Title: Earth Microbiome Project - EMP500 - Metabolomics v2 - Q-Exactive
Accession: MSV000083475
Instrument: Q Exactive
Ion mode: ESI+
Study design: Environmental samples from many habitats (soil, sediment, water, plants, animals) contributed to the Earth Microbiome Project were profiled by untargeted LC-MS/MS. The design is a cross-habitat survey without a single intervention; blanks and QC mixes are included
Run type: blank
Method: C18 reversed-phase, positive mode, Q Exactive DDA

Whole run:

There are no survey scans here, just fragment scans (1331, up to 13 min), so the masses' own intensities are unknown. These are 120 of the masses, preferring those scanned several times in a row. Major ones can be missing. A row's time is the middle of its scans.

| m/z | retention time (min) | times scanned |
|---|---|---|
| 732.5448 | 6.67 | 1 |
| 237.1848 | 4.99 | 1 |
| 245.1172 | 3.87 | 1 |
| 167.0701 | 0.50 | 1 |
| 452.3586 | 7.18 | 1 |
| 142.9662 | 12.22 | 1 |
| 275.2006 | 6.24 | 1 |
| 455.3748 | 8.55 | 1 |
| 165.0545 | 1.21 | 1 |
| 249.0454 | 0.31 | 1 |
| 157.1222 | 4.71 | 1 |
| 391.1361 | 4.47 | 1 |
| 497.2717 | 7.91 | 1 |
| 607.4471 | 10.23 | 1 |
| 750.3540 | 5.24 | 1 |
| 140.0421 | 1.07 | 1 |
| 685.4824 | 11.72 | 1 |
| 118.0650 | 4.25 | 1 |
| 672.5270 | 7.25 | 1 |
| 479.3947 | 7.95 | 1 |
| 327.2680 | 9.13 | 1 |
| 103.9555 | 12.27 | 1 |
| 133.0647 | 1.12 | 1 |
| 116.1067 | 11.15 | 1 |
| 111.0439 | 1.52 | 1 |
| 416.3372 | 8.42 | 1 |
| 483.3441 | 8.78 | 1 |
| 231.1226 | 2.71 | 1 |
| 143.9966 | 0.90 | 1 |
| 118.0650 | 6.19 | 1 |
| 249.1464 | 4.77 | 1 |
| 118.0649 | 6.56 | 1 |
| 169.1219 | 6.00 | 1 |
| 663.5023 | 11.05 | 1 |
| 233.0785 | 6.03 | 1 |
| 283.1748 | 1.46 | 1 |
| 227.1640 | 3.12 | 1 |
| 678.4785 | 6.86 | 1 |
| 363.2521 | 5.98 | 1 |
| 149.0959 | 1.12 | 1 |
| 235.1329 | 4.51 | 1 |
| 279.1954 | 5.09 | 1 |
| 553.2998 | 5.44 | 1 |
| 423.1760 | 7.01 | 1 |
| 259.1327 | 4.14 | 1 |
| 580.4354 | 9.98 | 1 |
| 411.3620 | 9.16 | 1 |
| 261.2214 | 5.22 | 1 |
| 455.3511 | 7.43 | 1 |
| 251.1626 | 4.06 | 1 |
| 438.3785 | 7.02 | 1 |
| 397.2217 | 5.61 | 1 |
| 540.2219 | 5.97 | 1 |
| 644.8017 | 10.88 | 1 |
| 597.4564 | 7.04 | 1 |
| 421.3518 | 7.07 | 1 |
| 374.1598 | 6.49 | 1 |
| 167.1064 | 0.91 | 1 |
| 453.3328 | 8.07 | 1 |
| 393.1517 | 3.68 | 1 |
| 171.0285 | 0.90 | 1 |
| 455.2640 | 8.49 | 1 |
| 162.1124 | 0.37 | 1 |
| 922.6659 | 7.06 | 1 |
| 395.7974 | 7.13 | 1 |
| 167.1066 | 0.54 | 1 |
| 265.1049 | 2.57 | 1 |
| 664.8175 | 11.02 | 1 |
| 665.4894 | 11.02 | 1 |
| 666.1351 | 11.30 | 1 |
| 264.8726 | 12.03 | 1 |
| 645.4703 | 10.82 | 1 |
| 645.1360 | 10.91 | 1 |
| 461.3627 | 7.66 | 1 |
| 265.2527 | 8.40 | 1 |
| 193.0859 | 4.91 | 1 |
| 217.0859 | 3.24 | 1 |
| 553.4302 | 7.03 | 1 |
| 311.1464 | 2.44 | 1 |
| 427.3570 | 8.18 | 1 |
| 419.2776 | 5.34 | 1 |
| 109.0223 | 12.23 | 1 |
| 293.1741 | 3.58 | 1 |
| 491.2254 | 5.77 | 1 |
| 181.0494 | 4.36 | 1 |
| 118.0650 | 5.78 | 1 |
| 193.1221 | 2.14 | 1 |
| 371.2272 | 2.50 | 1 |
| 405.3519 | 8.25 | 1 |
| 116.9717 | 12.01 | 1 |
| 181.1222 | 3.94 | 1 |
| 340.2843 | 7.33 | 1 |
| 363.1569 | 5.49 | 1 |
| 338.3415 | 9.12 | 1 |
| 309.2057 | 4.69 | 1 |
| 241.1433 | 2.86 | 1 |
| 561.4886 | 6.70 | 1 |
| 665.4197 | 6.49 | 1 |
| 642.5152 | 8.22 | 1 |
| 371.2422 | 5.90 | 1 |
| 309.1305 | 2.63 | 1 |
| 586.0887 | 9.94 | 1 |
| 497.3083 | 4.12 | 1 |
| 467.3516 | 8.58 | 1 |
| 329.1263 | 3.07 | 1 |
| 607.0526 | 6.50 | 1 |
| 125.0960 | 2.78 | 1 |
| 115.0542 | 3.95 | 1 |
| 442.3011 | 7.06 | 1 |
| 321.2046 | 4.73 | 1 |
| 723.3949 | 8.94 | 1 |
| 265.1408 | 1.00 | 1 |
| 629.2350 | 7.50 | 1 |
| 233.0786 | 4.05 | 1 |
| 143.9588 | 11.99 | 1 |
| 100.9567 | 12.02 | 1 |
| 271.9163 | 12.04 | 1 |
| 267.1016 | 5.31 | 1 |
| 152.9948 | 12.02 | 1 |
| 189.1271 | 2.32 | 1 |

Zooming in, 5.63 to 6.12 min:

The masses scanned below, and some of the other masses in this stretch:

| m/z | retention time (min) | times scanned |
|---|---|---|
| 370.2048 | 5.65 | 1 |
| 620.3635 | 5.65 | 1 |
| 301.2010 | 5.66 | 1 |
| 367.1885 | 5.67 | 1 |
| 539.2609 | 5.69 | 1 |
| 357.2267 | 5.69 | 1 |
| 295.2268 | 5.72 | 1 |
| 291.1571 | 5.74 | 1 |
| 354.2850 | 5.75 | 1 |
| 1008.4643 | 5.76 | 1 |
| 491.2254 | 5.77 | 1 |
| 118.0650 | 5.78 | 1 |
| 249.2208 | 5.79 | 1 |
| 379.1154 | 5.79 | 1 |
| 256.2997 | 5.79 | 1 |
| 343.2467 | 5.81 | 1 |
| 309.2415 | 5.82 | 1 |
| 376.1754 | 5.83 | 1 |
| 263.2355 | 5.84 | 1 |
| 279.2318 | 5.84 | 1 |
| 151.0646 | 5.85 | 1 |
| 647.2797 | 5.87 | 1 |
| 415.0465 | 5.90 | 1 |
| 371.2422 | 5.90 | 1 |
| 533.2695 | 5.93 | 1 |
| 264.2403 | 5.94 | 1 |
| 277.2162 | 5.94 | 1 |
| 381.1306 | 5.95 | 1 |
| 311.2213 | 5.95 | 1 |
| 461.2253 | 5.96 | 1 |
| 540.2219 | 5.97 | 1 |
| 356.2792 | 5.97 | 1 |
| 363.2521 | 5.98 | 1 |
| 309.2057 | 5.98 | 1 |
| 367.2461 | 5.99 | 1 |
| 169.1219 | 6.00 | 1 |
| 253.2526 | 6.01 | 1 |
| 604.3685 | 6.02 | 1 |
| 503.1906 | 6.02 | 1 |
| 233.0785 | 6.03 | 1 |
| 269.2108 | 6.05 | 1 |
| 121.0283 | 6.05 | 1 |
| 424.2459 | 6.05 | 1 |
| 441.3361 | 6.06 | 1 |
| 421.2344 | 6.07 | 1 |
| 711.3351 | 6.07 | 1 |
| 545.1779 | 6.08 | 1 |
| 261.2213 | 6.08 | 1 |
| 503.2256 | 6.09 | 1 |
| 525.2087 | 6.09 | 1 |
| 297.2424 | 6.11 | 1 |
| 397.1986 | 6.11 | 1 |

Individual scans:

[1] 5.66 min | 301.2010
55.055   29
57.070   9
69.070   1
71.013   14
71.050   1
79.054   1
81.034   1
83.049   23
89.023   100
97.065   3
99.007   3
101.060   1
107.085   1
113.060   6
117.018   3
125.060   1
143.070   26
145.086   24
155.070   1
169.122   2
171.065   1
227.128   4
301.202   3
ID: Ion formula C16H29O5+; adduct and structure open. Confidence 0.95. Class: Fatty Acyls.
Assigned peaks: 301.202: C16H29O5+ precursor; 227.128: C12H19O4+; 145.086: C7H13O3+; 143.070: C7H11O3+; 113.060: C6H9O2+; 89.023: C3H5O3+; 83.049: C5H7O+; 71.013: C3H3O2+; 57.070: C4H9+; 55.055: C4H7+
Ranked candidates for C16H28O5 [M+H]+: C=C(C)COC(CC(=O)OCCCC)C(=O)OCCCC (in silico), p=7%; C=CCCOC(CC(=O)OCCCC)C(=O)OCCCC (in silico), p=3%; not listed, p=90%

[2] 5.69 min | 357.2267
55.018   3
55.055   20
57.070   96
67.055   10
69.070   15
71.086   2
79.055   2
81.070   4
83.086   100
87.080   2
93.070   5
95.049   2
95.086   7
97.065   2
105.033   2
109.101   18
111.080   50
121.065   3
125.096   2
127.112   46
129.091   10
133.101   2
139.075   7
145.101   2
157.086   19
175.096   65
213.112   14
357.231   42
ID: Best ion formula, uncertain: C19H33O6+. Confidence 0.69.
Assigned peaks: 213.112: C11H17O4+; 175.096: C8H15O4+; 157.086: C8H13O3+; 139.075: C8H11O2+; 129.091: C7H13O2+; 127.112: C8H15O+; 111.080: C7H11O+; 109.101: C8H13+; 95.086: C7H11+; 93.070: C7H9+; 83.086: C6H11+; 69.070: C5H9+; 67.055: C5H7+; 57.070: C4H9+; 55.055: C4H7+

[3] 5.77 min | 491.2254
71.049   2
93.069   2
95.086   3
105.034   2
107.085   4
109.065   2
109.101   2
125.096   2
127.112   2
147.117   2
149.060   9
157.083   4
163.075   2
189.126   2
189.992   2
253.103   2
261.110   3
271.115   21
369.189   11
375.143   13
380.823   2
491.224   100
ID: C24H36NaO9+; most likely C24H36O9 as [M+Na]+. No structure assigned. Confidence 0.92. Class: Benzene and substituted derivatives.
Assigned peaks: 491.224: C24H36NaO9+ precursor; 369.189: C17H30NaO7+; 271.115: C11H20NaO6+; 261.110: C13H18NaO4+; 189.126: C13H17O+; 163.075: C10H11O2+; 157.083: C6H14NaO3+; 149.060: C9H9O2+; 147.117: C11H15+; 127.112: C8H15O+; 125.096: C8H13O+; 109.101: C8H13+; 109.065: C7H9O+; 107.085: C8H11+; 105.034: C7H5O+; 95.086: C7H11+; 93.069: C7H9+; 71.049: C4H7O+

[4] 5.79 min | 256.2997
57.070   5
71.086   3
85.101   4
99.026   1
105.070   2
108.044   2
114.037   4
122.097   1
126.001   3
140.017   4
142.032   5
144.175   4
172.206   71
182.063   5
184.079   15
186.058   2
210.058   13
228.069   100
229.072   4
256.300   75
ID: Best ion formula, uncertain: C17H38N+.

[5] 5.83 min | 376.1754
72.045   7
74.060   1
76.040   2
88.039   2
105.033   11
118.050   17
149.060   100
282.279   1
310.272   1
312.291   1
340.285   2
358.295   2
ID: Ion formula C20H26NO6+; adduct and structure open. Confidence 0.98. Class: Benzene and substituted derivatives.
Assigned peaks: 149.060: C9H9O2+; 105.033: C7H5O+

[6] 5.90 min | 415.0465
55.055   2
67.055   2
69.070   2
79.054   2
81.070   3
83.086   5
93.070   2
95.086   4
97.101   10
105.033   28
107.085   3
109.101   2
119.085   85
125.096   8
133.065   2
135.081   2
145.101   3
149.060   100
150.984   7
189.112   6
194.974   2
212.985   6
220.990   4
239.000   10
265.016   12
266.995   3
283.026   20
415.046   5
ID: By mass alone: 125.096 C8H13O+, 119.085 C9H11+, 97.101 C7H13+.

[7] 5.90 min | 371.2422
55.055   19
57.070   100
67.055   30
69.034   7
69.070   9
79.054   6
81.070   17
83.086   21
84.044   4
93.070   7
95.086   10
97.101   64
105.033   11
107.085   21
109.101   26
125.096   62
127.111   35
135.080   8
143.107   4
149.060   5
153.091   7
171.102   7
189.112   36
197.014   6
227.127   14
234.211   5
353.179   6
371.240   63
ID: Formula candidates: C20H35O6+, score 0.87. The first would be C20H34O6 as [M+H]+. Assuming C20H35O6+: fragments: 227.127 C12H19O4+, 189.112 C9H17O4+, 171.102 C9H15O3+, 153.091 C9H13O2+, 149.060 C9H9O2+, 143.107 C8H15O2+, 135.080 C9H11O+, 127.111 C8H15O+, 125.096 C8H13O+, 109.101 C8H13+, 107.085 C8H11+, 105.033 C7H5O+, 97.101 C7H13+, 95.086 C7H11+, 93.070 C7H9+, 83.086 C6H11+, 81.070 C6H9+, 79.054 C6H7+, 69.070 C5H9+, 69.034 C4H5O+, 67.055 C5H7+, 57.070 C4H9+, 55.055 C4H7+.

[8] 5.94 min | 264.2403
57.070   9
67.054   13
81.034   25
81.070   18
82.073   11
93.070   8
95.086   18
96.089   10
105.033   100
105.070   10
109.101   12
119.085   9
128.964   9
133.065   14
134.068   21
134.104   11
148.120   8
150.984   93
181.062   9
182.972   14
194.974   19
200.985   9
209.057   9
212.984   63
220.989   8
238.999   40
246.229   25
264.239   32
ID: Best ion formula, uncertain: C18H31O+. What was isolated is the M+1 isotope of that ion.

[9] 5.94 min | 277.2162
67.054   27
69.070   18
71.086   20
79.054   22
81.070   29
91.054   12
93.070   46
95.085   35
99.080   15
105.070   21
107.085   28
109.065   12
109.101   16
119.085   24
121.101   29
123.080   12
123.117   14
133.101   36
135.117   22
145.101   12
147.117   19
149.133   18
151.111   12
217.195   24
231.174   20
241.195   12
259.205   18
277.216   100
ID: Ion formula C18H29O2+; adduct and structure open. Confidence 0.98. Class: Fatty Acyls. This scan alone may not settle the call.
Assigned peaks: 277.216: C18H29O2+ precursor; 259.205: C18H27O+; 241.195: C18H25+; 231.174: C16H23O+; 217.195: C16H25+; 151.111: C10H15O+; 149.133: C11H17+; 147.117: C11H15+; 145.101: C11H13+; 135.117: C10H15+; 133.101: C10H13+; 123.117: C9H15+; 123.080: C8H11O+; 121.101: C9H13+; 119.085: C9H11+; 109.101: C8H13+; 109.065: C7H9O+; 107.085: C8H11+; 105.070: C8H9+; 99.080: C6H11O+; 95.085: C7H11+; 93.070: C7H9+; 91.054: C7H7+; 81.070: C6H9+; 79.054: C6H7+; 71.086: C5H11+; 69.070: C5H9+; 67.054: C5H7+

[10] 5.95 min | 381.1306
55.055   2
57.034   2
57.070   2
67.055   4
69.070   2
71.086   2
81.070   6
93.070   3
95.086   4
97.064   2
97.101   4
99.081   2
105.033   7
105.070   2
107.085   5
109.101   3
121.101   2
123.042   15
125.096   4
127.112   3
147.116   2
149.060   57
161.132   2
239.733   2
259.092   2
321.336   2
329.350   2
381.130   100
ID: Tentatively Triethylene glycol dibenzoate, O=C(OCCOCCOCCOC(=O)c1ccccc1)c1ccccc1 (C20H22O6, [M+Na]+). Confidence 0.66. Class: Benzene and substituted derivatives.
Assigned peaks: 381.130: C20H22NaO6+ precursor; 149.060: C9H9O2+; 127.112: C8H15O+; 125.096: C8H13O+; 123.042: C5H8NaO2+; 109.101: C8H13+; 107.085: C8H11+; 105.070: C8H9+; 105.033: C7H5O+; 97.101: C7H13+; 95.086: C7H11+; 93.070: C7H9+; 81.070: C6H9+; 67.055: C5H7+
Ranked candidates for C20H22O6 [M+Na]+: Triethylene glycol dibenzoate, O=C(OCCOCCOCCOC(=O)c1ccccc1)c1ccccc1, p=66%; not listed, p=34%

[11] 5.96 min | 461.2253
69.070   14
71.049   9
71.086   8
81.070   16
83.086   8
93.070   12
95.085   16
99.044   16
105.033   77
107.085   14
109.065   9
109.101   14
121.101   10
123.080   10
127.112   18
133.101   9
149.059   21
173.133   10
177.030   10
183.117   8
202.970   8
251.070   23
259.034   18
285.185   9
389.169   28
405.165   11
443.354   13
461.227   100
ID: By mass alone: 173.133 C13H17+, 133.101 C10H13+, 127.112 C8H15O+, 123.080 C8H11O+, 121.101 C9H13+, 109.101 C8H13+, 109.065 C7H9O+, 107.085 C8H11+, 99.044 C5H7O2+, 95.085 C7H11+, 93.070 C7H9+, 83.086 C6H11+, 81.070 C6H9+, 71.086 C5H11+, 71.049 C4H7O+, 69.070 C5H9+.

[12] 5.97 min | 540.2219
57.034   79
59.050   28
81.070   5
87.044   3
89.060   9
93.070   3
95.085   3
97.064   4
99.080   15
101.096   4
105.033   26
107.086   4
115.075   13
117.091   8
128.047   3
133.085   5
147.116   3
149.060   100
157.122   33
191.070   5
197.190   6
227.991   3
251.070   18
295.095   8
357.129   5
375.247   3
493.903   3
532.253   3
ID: Formula candidates: C29H34NO9+, score 0.64. Assuming C29H34NO9+: fragment formulas: 295.095 C18H15O4+, 251.070 C16H11O3+, 197.190 C13H25O+, 191.070 C11H11O3+, 157.122 C9H17O2+, 149.060 C9H9O2+, 133.085 C6H13O3+, 117.091 C6H13O2+, 115.075 C6H11O2+, 105.033 C7H5O+, 99.080 C6H11O+, 97.064 C6H9O+, 89.060 C4H9O2+, 81.070 C6H9+, 59.050 C3H7O+, 57.034 C3H5O+.

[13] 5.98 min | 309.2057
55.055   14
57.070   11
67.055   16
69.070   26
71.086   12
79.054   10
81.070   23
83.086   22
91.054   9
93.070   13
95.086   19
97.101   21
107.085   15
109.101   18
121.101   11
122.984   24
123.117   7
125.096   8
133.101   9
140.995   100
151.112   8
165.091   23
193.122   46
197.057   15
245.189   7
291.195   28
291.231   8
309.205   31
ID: Best ion formula, uncertain: C18H29O4+. Confidence 0.81.
Assigned peaks: 309.205: C18H29O4+ precursor; 291.195: C18H27O3+; 245.189: C17H25O+; 193.122: C12H17O2+; 165.091: C10H13O2+; 151.112: C10H15O+; 133.101: C10H13+; 125.096: C8H13O+; 123.117: C9H15+; 121.101: C9H13+; 109.101: C8H13+; 107.085: C8H11+; 97.101: C7H13+; 95.086: C7H11+; 93.070: C7H9+; 91.054: C7H7+; 83.086: C6H11+; 81.070: C6H9+; 79.054: C6H7+; 71.086: C5H11+; 69.070: C5H9+; 67.055: C5H7+; 57.070: C4H9+; 55.055: C4H7+

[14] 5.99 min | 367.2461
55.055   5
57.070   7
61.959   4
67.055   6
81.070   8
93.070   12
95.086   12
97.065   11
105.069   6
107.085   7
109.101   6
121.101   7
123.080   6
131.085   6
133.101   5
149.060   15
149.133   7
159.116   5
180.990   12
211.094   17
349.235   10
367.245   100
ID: C19H36NaO5+; most likely C19H36O5 as [M+Na]+. No structure assigned. Confidence 0.92.
Assigned peaks: 367.245: C19H36NaO5+ precursor; 349.235: C19H34NaO4+; 211.094: C9H16NaO4+; 159.116: C12H15+; 149.060: C9H9O2+; 133.101: C10H13+; 131.085: C10H11+; 123.080: C8H11O+; 121.101: C9H13+; 109.101: C8H13+; 107.085: C8H11+; 105.069: C8H9+; 97.065: C6H9O+; 95.086: C7H11+; 93.070: C7H9+; 81.070: C6H9+; 67.055: C5H7+; 57.070: C4H9+; 55.055: C4H7+

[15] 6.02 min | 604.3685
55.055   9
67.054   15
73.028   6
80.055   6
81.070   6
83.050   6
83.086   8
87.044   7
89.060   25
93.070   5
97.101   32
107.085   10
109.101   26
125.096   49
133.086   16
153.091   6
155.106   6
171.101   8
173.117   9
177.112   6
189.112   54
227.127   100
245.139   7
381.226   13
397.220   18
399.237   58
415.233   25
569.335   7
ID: Best ion formula, uncertain: C30H54NO11+.
Assigned peaks: 415.233: C21H35O8+; 399.237: C21H35O7+; 397.220: C21H33O7+; 381.226: C21H33O6+; 245.139: C12H21O5+; 227.127: C12H19O4+; 189.112: C9H17O4+; 177.112: C8H17O4+; 173.117: C9H17O3+; 171.101: C9H15O3+; 155.106: C9H15O2+; 153.091: C9H13O2+; 133.086: C6H13O3+; 125.096: C8H13O+; 109.101: C8H13+; 107.085: C8H11+; 97.101: C7H13+; 93.070: C7H9+; 89.060: C4H9O2+; 87.044: C4H7O2+; 83.086: C6H11+; 83.050: C5H7O+; 81.070: C6H9+; 73.028: C3H5O2+; 67.054: C5H7+; 55.055: C4H7+

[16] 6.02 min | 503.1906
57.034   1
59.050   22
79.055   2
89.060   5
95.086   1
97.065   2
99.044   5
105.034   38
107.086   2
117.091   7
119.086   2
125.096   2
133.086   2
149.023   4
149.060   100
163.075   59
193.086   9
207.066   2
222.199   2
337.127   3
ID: Best ion formula, uncertain: C26H31O10+. Confidence 0.83. Class: Benzene and substituted derivatives.
Assigned peaks: 193.086: C11H13O3+; 163.075: C10H11O2+; 149.060: C9H9O2+; 117.091: C6H13O2+; 105.034: C7H5O+; 99.044: C5H7O2+; 89.060: C4H9O2+; 59.050: C3H7O+

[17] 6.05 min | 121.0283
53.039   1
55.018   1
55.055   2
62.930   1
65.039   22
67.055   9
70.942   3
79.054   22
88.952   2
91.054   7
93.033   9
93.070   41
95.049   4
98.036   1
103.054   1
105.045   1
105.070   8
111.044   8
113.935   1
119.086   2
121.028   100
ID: Ion formula C7H5O2+; adduct and structure open.

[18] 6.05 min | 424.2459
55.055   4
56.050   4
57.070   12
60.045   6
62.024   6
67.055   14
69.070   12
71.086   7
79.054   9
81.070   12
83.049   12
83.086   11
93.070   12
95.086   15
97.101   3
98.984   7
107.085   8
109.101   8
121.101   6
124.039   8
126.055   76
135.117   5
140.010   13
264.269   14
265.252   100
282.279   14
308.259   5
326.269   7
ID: Formula candidates: C19H39NO7P+, score 0.61. The first would be C19H38NO7P as [M+H]+. Assuming C19H39NO7P+: fragments: 326.269 C19H36NO3+, 282.279 C18H36NO+, 265.252 C18H33O+, 264.269 C18H34N+, 140.010 C2H7NO4P+, 135.117 C10H15+, 126.055 C6H8NO2+, 124.039 C6H6NO2+, 121.101 C9H13+, 109.101 C8H13+, 107.085 C8H11+, 98.984 H4O4P+, 95.086 C7H11+, 93.070 C7H9+, 83.086 C6H11+, 83.049 C5H7O+, 81.070 C6H9+, 79.054 C6H7+, 71.086 C5H11+, 69.070 C5H9+, 67.055 C5H7+, 62.024 CH4NO2+, 60.045 C2H6NO+, 57.070 C4H9+, 55.055 C4H7+.

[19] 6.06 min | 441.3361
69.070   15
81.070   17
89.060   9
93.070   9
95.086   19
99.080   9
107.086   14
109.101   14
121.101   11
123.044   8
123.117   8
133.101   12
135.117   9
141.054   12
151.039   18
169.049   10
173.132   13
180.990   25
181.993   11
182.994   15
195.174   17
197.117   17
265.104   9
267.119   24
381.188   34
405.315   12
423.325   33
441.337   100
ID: Ion formula C29H45O3+; adduct and structure open. Confidence 0.99.
Assigned peaks: 441.337: C29H45O3+ precursor; 423.325: C29H43O2+; 405.315: C29H41O+; 197.117: C11H17O3+; 195.174: C13H23O+; 173.132: C13H17+; 151.039: C8H7O3+; 141.054: C7H9O3+; 135.117: C10H15+; 133.101: C10H13+; 123.117: C9H15+; 123.044: C7H7O2+; 121.101: C9H13+; 109.101: C8H13+; 107.086: C8H11+; 99.080: C6H11O+; 95.086: C7H11+; 93.070: C7H9+; 81.070: C6H9+; 69.070: C5H9+

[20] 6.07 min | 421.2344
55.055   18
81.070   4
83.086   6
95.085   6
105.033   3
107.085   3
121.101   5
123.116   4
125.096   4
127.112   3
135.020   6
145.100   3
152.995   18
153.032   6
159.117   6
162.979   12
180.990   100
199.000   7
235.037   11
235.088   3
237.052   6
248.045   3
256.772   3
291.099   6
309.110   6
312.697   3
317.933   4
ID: Best ion formula, uncertain: C20H38O7P+. Another ion of the same compound would help confirm this. Confidence 0.72.
Assigned peaks: 309.110: C12H22O7P+; 291.099: C12H20O6P+; 237.052: C8H14O6P+; 235.037: C8H12O6P+; 199.000: C4H8O7P+; 180.990: C4H6O6P+; 162.979: C4H4O5P+; 159.117: C12H15+; 153.032: C4H10O4P+; 152.995: C3H6O5P+; 135.020: C4H8O3P+; 125.096: C8H13O+; 121.101: C9H13+; 95.085: C7H11+; 83.086: C6H11+; 55.055: C4H7+

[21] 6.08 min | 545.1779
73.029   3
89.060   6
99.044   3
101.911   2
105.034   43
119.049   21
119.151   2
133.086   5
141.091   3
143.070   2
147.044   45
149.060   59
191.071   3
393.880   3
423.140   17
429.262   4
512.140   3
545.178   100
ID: Best ion formula, uncertain: C27H33N2O6S2+. This spectrum alone may not be enough to confirm it. Confidence 0.58.
Assigned peaks: 545.178: C27H33N2O6S2+ precursor; 423.140: C20H27N2O4S2+; 191.071: C11H11O3+; 149.060: C9H9O2+; 147.044: C9H7O2+; 141.091: C8H13O2+; 119.049: C8H7O+; 105.034: C7H5O+; 99.044: C5H7O2+; 73.029: C3H5O2+

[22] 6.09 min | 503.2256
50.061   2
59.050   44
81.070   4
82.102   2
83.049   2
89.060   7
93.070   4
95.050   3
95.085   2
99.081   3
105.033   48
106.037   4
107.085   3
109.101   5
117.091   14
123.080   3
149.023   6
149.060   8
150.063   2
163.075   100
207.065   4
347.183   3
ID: By mass alone: 117.091 C6H13O2+, 89.060 C4H9O2+, 59.050 C3H7O+. Formula candidates: C25H36NaO9+, score 0.08.

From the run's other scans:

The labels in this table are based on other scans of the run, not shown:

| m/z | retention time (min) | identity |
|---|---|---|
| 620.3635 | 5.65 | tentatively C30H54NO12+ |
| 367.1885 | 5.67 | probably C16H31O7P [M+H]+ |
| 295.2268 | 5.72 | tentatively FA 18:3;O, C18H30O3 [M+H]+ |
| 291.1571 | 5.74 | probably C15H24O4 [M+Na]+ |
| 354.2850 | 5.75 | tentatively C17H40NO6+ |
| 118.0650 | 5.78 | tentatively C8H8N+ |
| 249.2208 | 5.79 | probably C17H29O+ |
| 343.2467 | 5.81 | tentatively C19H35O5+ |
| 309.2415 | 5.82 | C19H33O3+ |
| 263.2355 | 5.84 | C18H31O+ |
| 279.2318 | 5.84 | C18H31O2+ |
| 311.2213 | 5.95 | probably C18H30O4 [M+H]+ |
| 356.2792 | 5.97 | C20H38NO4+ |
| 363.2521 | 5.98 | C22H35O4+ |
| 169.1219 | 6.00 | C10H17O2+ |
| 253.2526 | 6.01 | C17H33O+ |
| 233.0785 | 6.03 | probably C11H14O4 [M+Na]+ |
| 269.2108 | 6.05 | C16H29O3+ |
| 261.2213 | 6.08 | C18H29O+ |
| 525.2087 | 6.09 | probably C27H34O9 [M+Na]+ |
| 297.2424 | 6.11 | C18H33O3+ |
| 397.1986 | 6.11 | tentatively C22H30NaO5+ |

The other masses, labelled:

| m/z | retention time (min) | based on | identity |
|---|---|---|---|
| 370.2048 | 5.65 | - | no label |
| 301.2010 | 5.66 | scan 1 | C16H29O5+ |
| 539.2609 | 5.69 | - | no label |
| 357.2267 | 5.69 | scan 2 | tentatively C19H33O6+ |
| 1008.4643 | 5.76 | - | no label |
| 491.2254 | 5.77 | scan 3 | probably C24H36O9 [M+Na]+ |
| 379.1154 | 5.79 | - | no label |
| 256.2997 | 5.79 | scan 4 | tentatively C17H38N+ |
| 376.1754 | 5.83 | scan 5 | C20H26NO6+ |
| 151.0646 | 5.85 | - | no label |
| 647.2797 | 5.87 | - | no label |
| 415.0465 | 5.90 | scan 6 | no label |
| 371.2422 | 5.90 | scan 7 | no label |
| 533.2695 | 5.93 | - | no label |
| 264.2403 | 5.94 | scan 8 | perhaps an isotope peak of C18H31O+ |
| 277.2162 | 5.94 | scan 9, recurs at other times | probably C18H29O2+ (perhaps background, or a peak's tail) |
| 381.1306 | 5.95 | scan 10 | tentatively Triethylene glycol dibenzoate, C20H22O6 [M+Na]+, usually a lab contaminant |
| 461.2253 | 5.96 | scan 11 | no label |
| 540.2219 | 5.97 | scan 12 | no label |
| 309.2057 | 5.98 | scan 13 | tentatively C18H29O4+ |
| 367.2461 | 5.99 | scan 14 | probably C19H36O5 [M+Na]+ |
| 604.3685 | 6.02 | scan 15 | tentatively C30H54NO11+ |
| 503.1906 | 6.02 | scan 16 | tentatively C26H31O10+ |
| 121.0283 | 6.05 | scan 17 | probably C7H5O2+ |
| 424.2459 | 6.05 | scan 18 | no label |
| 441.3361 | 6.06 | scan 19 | C29H45O3+ |
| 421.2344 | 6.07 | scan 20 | tentatively C20H38O7P+ |
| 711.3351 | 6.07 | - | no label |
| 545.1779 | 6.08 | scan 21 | tentatively C27H33N2O6S2+ |
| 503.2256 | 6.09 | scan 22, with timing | probably [M+H]+ of the molecule that gives 525.2087 (C27H34O9) |

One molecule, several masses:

- At 6.09 min, 2 masses probably come from one molecule, C27H34O9: 525.2087 [M+Na]+ and 503.2256 [M+H]+.